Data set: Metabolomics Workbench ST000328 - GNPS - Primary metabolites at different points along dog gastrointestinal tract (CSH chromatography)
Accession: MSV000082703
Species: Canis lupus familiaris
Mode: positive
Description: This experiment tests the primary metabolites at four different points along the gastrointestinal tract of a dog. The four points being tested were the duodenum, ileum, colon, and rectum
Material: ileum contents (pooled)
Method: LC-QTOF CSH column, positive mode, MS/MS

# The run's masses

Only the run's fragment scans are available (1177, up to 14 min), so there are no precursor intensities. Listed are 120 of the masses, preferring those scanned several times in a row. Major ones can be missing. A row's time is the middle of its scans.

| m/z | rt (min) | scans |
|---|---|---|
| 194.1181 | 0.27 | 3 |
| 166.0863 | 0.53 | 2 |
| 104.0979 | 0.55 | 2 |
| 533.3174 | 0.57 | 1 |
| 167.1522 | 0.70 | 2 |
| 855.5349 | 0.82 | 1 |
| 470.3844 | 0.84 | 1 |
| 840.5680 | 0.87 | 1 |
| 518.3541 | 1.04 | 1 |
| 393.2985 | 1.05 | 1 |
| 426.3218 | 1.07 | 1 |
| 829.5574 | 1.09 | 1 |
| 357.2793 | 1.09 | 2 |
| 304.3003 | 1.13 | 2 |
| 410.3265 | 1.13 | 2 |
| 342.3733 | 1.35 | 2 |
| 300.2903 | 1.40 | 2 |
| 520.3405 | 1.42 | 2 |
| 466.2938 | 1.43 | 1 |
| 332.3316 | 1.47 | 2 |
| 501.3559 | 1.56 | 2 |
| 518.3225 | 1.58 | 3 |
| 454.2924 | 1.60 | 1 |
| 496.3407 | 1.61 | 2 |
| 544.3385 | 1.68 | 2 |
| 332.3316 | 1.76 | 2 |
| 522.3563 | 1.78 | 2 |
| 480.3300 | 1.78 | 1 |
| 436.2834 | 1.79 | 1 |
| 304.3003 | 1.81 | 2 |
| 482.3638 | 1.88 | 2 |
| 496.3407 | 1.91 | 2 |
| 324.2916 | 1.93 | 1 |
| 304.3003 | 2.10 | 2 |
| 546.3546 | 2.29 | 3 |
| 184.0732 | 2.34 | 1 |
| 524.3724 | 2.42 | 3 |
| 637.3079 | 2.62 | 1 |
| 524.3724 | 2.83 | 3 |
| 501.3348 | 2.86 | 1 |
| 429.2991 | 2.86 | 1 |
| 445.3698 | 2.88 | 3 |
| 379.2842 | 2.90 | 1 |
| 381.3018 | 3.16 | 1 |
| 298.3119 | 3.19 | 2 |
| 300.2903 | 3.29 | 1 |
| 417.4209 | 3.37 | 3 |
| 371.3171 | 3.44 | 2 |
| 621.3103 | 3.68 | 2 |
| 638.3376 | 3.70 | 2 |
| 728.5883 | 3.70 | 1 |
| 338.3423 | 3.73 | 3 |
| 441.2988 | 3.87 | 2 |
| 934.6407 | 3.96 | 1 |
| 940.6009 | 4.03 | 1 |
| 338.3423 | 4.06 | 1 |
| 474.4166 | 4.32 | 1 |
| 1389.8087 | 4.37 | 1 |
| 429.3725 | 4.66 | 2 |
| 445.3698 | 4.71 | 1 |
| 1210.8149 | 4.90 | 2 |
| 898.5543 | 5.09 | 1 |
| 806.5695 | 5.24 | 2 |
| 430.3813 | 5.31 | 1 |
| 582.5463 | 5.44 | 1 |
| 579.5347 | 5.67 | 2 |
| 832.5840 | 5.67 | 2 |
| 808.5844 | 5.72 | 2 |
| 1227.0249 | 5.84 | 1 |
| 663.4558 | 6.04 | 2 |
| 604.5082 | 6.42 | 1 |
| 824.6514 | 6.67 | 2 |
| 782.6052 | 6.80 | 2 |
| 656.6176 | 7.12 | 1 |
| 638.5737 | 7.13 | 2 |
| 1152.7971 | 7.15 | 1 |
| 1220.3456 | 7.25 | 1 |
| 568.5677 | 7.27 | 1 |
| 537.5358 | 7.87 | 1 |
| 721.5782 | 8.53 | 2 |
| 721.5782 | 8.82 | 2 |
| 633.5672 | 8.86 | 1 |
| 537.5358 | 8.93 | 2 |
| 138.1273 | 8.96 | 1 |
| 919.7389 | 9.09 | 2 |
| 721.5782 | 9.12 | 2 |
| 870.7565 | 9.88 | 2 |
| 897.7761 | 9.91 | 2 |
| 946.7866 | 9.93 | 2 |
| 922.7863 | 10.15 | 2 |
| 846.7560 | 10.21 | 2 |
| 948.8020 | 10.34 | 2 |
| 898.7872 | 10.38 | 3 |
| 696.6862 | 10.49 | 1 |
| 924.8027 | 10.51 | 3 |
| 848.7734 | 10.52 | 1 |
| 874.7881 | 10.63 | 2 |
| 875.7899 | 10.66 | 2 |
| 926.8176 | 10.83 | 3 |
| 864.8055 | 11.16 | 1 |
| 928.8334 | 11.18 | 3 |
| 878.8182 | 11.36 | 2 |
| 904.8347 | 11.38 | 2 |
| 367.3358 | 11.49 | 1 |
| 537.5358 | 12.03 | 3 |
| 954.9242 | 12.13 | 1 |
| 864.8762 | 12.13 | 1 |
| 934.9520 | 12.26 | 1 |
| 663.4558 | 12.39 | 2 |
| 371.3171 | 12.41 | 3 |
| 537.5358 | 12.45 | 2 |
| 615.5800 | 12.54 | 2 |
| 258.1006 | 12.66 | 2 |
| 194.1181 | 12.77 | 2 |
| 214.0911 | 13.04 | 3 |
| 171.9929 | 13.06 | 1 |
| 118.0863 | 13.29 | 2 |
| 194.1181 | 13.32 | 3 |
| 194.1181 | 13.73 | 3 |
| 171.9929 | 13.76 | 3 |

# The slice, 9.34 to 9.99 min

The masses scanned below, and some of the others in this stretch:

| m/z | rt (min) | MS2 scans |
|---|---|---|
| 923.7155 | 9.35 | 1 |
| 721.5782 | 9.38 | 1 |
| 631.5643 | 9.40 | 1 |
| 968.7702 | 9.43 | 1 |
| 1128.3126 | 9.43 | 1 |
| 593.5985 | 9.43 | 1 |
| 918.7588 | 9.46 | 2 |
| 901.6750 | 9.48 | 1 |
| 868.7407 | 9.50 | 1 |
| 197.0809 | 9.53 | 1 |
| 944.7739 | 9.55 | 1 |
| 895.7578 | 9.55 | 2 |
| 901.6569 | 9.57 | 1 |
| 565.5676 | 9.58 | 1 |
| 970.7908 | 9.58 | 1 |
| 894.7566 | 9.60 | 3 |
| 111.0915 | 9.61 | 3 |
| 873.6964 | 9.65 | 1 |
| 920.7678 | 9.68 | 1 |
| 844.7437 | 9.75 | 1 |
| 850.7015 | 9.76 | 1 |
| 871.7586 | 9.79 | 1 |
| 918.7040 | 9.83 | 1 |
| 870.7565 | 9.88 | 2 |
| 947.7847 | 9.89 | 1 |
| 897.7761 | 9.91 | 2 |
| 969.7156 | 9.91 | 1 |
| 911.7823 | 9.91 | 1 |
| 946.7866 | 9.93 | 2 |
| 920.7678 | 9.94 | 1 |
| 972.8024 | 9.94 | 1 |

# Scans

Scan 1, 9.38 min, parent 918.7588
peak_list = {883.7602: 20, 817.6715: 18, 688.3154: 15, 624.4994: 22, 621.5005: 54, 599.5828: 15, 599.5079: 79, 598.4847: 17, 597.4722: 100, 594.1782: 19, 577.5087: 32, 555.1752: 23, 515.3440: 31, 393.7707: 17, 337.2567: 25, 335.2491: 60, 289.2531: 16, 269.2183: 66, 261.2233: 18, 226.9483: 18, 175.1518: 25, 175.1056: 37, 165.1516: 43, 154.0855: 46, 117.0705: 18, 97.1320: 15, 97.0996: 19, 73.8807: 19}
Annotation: Best ion formula, uncertain: C59H100NO6+.

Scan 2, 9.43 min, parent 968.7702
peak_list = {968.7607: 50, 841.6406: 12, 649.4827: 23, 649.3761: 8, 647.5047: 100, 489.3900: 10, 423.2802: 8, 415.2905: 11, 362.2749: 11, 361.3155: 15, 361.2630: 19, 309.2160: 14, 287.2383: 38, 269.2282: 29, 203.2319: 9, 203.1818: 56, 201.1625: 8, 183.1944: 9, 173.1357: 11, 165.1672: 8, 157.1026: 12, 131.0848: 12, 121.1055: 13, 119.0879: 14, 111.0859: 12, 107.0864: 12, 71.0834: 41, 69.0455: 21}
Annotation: Best ion formula, uncertain: C63H102NO6+.

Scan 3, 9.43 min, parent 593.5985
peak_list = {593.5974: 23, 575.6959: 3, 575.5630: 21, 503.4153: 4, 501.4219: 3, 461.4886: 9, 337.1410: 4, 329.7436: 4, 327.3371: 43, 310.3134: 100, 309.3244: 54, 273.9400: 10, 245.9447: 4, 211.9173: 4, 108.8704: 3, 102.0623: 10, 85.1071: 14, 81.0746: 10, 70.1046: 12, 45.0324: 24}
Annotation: C38H77N2O2+; most likely C38H76N2O2 as [M+H]+. No structure assigned.

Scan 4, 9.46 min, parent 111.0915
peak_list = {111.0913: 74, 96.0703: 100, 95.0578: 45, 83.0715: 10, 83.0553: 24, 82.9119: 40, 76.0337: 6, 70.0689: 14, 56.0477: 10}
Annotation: Best ion formula, uncertain: C6H11N2+. Some main peaks are unassigned, so the spectrum may be mixed.

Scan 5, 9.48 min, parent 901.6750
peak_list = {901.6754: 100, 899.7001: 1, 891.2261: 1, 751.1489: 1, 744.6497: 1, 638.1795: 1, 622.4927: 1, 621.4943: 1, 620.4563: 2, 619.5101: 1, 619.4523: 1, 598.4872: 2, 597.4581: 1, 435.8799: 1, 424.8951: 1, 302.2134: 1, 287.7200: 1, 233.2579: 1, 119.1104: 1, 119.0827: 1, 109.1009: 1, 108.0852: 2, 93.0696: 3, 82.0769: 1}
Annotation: Small ions: 109.1009 C8H13+, 93.0696 C7H9+.

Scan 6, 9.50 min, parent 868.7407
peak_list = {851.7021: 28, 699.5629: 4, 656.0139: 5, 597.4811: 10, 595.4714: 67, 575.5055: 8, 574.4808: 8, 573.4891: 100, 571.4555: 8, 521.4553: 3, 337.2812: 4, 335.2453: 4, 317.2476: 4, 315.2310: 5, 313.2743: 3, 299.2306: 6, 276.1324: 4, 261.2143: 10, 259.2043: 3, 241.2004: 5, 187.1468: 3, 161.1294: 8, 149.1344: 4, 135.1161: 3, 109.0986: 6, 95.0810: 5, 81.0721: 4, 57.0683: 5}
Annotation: [M+NH4]+ of TG 52:6, C55H94O6 (rule-based lipid annotation).
Peak formulas, by exact mass:
  m/z 315.2310 C21H31O2+
  m/z 317.2476 C21H33O2+
  m/z 574.4808 C36H64NO4+
  m/z 595.4714 C39H63O4+

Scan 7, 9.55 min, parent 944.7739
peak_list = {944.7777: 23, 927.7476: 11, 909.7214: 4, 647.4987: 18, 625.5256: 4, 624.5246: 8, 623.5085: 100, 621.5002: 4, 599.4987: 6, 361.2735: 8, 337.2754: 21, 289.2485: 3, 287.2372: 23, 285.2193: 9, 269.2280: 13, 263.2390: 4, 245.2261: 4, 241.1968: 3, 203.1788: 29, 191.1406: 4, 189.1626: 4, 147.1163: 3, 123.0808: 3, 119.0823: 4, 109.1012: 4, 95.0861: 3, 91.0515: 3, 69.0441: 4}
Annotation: The ion is C61H102NO6+. Estimated probability 0.97.
Peak formulas, by exact mass:
  m/z 109.1012 C8H13+
  m/z 203.1788 C15H23+
  m/z 245.2261 C18H29+
  m/z 285.2193 C20H29O+
  m/z 337.2754 C24H35N+•
  m/z 361.2735 C23H37O3+
  m/z 599.4987 C39H67O4+
  m/z 623.5085 C37H69NO6+•
  m/z 647.4987 C43H67O4+
  m/z 944.7777 C61H102NO6+ (precursor)

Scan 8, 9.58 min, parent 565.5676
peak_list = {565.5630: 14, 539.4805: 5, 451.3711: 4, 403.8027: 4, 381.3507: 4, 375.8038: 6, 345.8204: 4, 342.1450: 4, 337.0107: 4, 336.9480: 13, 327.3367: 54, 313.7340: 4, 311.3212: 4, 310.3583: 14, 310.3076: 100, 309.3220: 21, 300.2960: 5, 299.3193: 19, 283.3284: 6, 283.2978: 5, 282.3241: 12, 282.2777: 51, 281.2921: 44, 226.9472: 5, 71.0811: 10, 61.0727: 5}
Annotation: Best ion formula, uncertain: C36H73N2O2+. This scan alone may not settle the call.

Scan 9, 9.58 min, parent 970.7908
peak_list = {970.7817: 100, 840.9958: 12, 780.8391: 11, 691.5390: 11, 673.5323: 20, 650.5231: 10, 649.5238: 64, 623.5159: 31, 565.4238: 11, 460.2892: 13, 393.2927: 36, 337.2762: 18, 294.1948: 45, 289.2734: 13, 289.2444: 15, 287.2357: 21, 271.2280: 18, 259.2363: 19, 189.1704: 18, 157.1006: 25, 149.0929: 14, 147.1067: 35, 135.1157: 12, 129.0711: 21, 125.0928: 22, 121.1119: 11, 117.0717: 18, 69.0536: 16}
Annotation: Best ion formula, uncertain: C63H104NO6+.

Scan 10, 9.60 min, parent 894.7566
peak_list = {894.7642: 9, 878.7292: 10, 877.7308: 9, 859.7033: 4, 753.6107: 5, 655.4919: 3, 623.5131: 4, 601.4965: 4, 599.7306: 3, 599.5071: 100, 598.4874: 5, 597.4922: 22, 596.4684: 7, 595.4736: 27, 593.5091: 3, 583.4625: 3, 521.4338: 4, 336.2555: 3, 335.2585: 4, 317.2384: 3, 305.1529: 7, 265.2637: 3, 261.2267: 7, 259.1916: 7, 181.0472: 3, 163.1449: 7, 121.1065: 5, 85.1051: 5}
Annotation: The ion is C57H100NO6+. Estimated probability 1.00. Likely class: Glycerolipids.
Peak formulas, by exact mass:
  m/z 305.1529 C21H21O2+
  m/z 521.4338 C36H57O2+

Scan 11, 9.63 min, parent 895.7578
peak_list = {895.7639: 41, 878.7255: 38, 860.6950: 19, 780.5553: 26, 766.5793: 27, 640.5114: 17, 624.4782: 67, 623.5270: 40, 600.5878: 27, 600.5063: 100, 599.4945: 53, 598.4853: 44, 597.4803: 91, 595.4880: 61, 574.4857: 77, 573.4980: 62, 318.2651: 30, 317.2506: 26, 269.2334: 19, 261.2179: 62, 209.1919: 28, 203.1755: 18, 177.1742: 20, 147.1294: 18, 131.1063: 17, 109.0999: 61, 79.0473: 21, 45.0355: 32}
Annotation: The ion is C57H100NO6+. The selected precursor is its M+1 isotope peak.

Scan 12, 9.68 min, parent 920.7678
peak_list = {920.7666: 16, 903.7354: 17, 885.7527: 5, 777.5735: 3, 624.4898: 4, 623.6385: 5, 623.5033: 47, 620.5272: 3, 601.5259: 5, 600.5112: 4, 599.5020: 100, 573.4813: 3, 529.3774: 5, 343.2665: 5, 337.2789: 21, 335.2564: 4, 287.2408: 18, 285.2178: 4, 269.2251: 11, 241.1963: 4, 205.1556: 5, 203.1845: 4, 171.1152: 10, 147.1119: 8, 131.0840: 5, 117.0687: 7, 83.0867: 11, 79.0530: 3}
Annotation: Lipid: TG 56:8 (C59H98O6, [M+NH4]+). Sum composition; the individual chains are not resolved.
Peak formulas, by exact mass:
  m/z 117.0687 C9H9+
  m/z 131.0840 C10H11+
  m/z 171.1152 C13H15+
  m/z 269.2251 C20H29+
  m/z 335.2564 C21H35O3+
  m/z 599.5020 C39H67O4+
  m/z 600.5112 C42H66NO+
  m/z 623.5033 C41H67O4+
  m/z 920.7666 C59H102NO6+ (precursor)

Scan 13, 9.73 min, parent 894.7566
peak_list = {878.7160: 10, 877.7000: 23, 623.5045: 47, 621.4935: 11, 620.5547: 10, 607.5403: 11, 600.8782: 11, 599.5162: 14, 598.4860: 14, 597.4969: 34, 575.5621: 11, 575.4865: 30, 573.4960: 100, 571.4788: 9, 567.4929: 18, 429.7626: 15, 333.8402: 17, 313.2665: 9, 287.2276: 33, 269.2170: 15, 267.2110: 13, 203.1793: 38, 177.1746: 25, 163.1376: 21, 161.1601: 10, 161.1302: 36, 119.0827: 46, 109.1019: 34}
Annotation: The ion is C57H100NO6+.

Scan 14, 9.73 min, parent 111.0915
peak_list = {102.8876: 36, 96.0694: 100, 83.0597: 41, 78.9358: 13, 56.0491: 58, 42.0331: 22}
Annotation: Possibly a dimer of the ion at 56.0491. Losses from the precursor: C2H4 to 83.0597. Small ions: 83.0597 C4H7N2+, 56.0491 C3H6N+, 42.0331 C2H4N+.

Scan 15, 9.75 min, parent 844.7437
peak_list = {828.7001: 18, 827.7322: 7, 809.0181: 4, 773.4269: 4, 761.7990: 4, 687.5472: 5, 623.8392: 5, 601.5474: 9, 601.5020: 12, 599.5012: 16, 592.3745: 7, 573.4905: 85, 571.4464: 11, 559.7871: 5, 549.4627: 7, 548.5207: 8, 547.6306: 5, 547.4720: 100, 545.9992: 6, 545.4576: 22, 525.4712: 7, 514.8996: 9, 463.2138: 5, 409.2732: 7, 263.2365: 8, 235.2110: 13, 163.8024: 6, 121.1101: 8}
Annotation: [M+NH4]+ of TG 50:4, C53H94O6 (rule-based lipid annotation).
Peak formulas, by exact mass:
  m/z 263.2365 C18H31O+
  m/z 409.2732 C27H37O3+
  m/z 547.4720 C35H63O4+
  m/z 599.5012 C39H67O4+
  m/z 601.5020 C38H67NO4+•

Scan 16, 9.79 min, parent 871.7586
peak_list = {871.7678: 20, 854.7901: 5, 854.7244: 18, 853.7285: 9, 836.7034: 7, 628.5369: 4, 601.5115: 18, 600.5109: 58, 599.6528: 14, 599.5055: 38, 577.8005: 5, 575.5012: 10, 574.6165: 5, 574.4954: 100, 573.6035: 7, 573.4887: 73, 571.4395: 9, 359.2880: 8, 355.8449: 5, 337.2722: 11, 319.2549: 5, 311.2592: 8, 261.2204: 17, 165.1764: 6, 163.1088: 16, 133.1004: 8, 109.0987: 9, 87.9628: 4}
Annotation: Best ion formula, uncertain: C55H100NO6+.

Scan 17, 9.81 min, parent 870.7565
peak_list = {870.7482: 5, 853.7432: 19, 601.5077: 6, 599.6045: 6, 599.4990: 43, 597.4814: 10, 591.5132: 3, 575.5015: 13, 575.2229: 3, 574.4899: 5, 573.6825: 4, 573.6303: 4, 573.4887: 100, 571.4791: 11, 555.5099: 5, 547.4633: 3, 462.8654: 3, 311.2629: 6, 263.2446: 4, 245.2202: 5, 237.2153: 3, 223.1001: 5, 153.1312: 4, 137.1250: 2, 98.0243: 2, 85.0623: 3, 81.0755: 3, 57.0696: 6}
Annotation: Level 3: TG 52:5 | C55H96O6 | [M+NH4]+.
Peak formulas, by exact mass:
  m/z 57.0696 C4H9+
  m/z 555.5099 C38H67O2+
  m/z 573.6303 C41H81+
  m/z 575.5015 C37H67O4+
  m/z 599.4990 C39H67O4+
  m/z 870.7482 C55H100NO6+ (precursor)

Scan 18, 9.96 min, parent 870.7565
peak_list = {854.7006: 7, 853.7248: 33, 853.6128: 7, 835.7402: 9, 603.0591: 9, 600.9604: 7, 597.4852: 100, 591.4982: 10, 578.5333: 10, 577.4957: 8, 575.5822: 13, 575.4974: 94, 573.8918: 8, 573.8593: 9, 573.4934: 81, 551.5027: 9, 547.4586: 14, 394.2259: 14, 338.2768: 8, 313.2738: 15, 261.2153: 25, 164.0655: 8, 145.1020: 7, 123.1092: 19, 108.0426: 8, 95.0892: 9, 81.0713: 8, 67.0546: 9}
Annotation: The ion is C55H100NO6+. Estimated probability 1.00.
Peak formulas, by exact mass:
  m/z 67.0546 C5H7+
  m/z 313.2738 C19H37O3+
  m/z 547.4586 C34H61NO4+•
  m/z 551.5027 C35H67O4+
  m/z 591.4982 C37H67O5+
  m/z 597.4852 C39H65O4+
  m/z 853.7248 C55H97O6+ loss of NH3

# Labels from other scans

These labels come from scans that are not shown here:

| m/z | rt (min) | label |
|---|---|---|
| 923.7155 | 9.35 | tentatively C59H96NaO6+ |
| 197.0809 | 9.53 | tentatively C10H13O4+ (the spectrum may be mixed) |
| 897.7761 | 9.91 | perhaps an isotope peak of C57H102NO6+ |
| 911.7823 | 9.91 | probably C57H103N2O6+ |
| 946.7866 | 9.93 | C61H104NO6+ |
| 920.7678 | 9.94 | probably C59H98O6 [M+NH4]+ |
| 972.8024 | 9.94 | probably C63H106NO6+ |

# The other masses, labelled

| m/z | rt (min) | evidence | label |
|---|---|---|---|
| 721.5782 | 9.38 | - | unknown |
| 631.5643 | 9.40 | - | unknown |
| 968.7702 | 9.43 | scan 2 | tentatively C63H102NO6+ |
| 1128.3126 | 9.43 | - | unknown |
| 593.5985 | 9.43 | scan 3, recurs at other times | probably C38H76N2O2 [M+H]+ (perhaps background, or a peak's tail) |
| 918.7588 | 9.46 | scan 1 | tentatively C59H100NO6+ |
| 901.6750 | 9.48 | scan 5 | unknown |
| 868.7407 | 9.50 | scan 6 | TG 52:6, C55H94O6 [M+NH4]+ |
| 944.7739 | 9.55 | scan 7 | C61H102NO6+ |
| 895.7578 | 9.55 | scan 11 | perhaps an isotope peak of C57H100NO6+ |
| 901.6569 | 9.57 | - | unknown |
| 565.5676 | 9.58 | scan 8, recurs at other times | tentatively C36H73N2O2+ (perhaps background, or a peak's tail) |
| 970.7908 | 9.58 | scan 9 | tentatively C63H104NO6+ |
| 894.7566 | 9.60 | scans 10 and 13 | C57H100NO6+ |
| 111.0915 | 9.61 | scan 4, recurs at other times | tentatively C6H11N2+ (the spectrum may be mixed) (perhaps background, or a peak's tail) |
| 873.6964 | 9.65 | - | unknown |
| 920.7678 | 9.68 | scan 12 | TG 56:8, C59H98O6 [M+NH4]+ |
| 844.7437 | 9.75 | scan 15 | TG 50:4, C53H94O6 [M+NH4]+ |
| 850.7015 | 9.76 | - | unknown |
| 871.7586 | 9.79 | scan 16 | perhaps an isotope peak of C55H100NO6+ |
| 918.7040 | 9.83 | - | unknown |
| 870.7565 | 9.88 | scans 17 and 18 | TG 52:5, C55H96O6 [M+NH4]+ |
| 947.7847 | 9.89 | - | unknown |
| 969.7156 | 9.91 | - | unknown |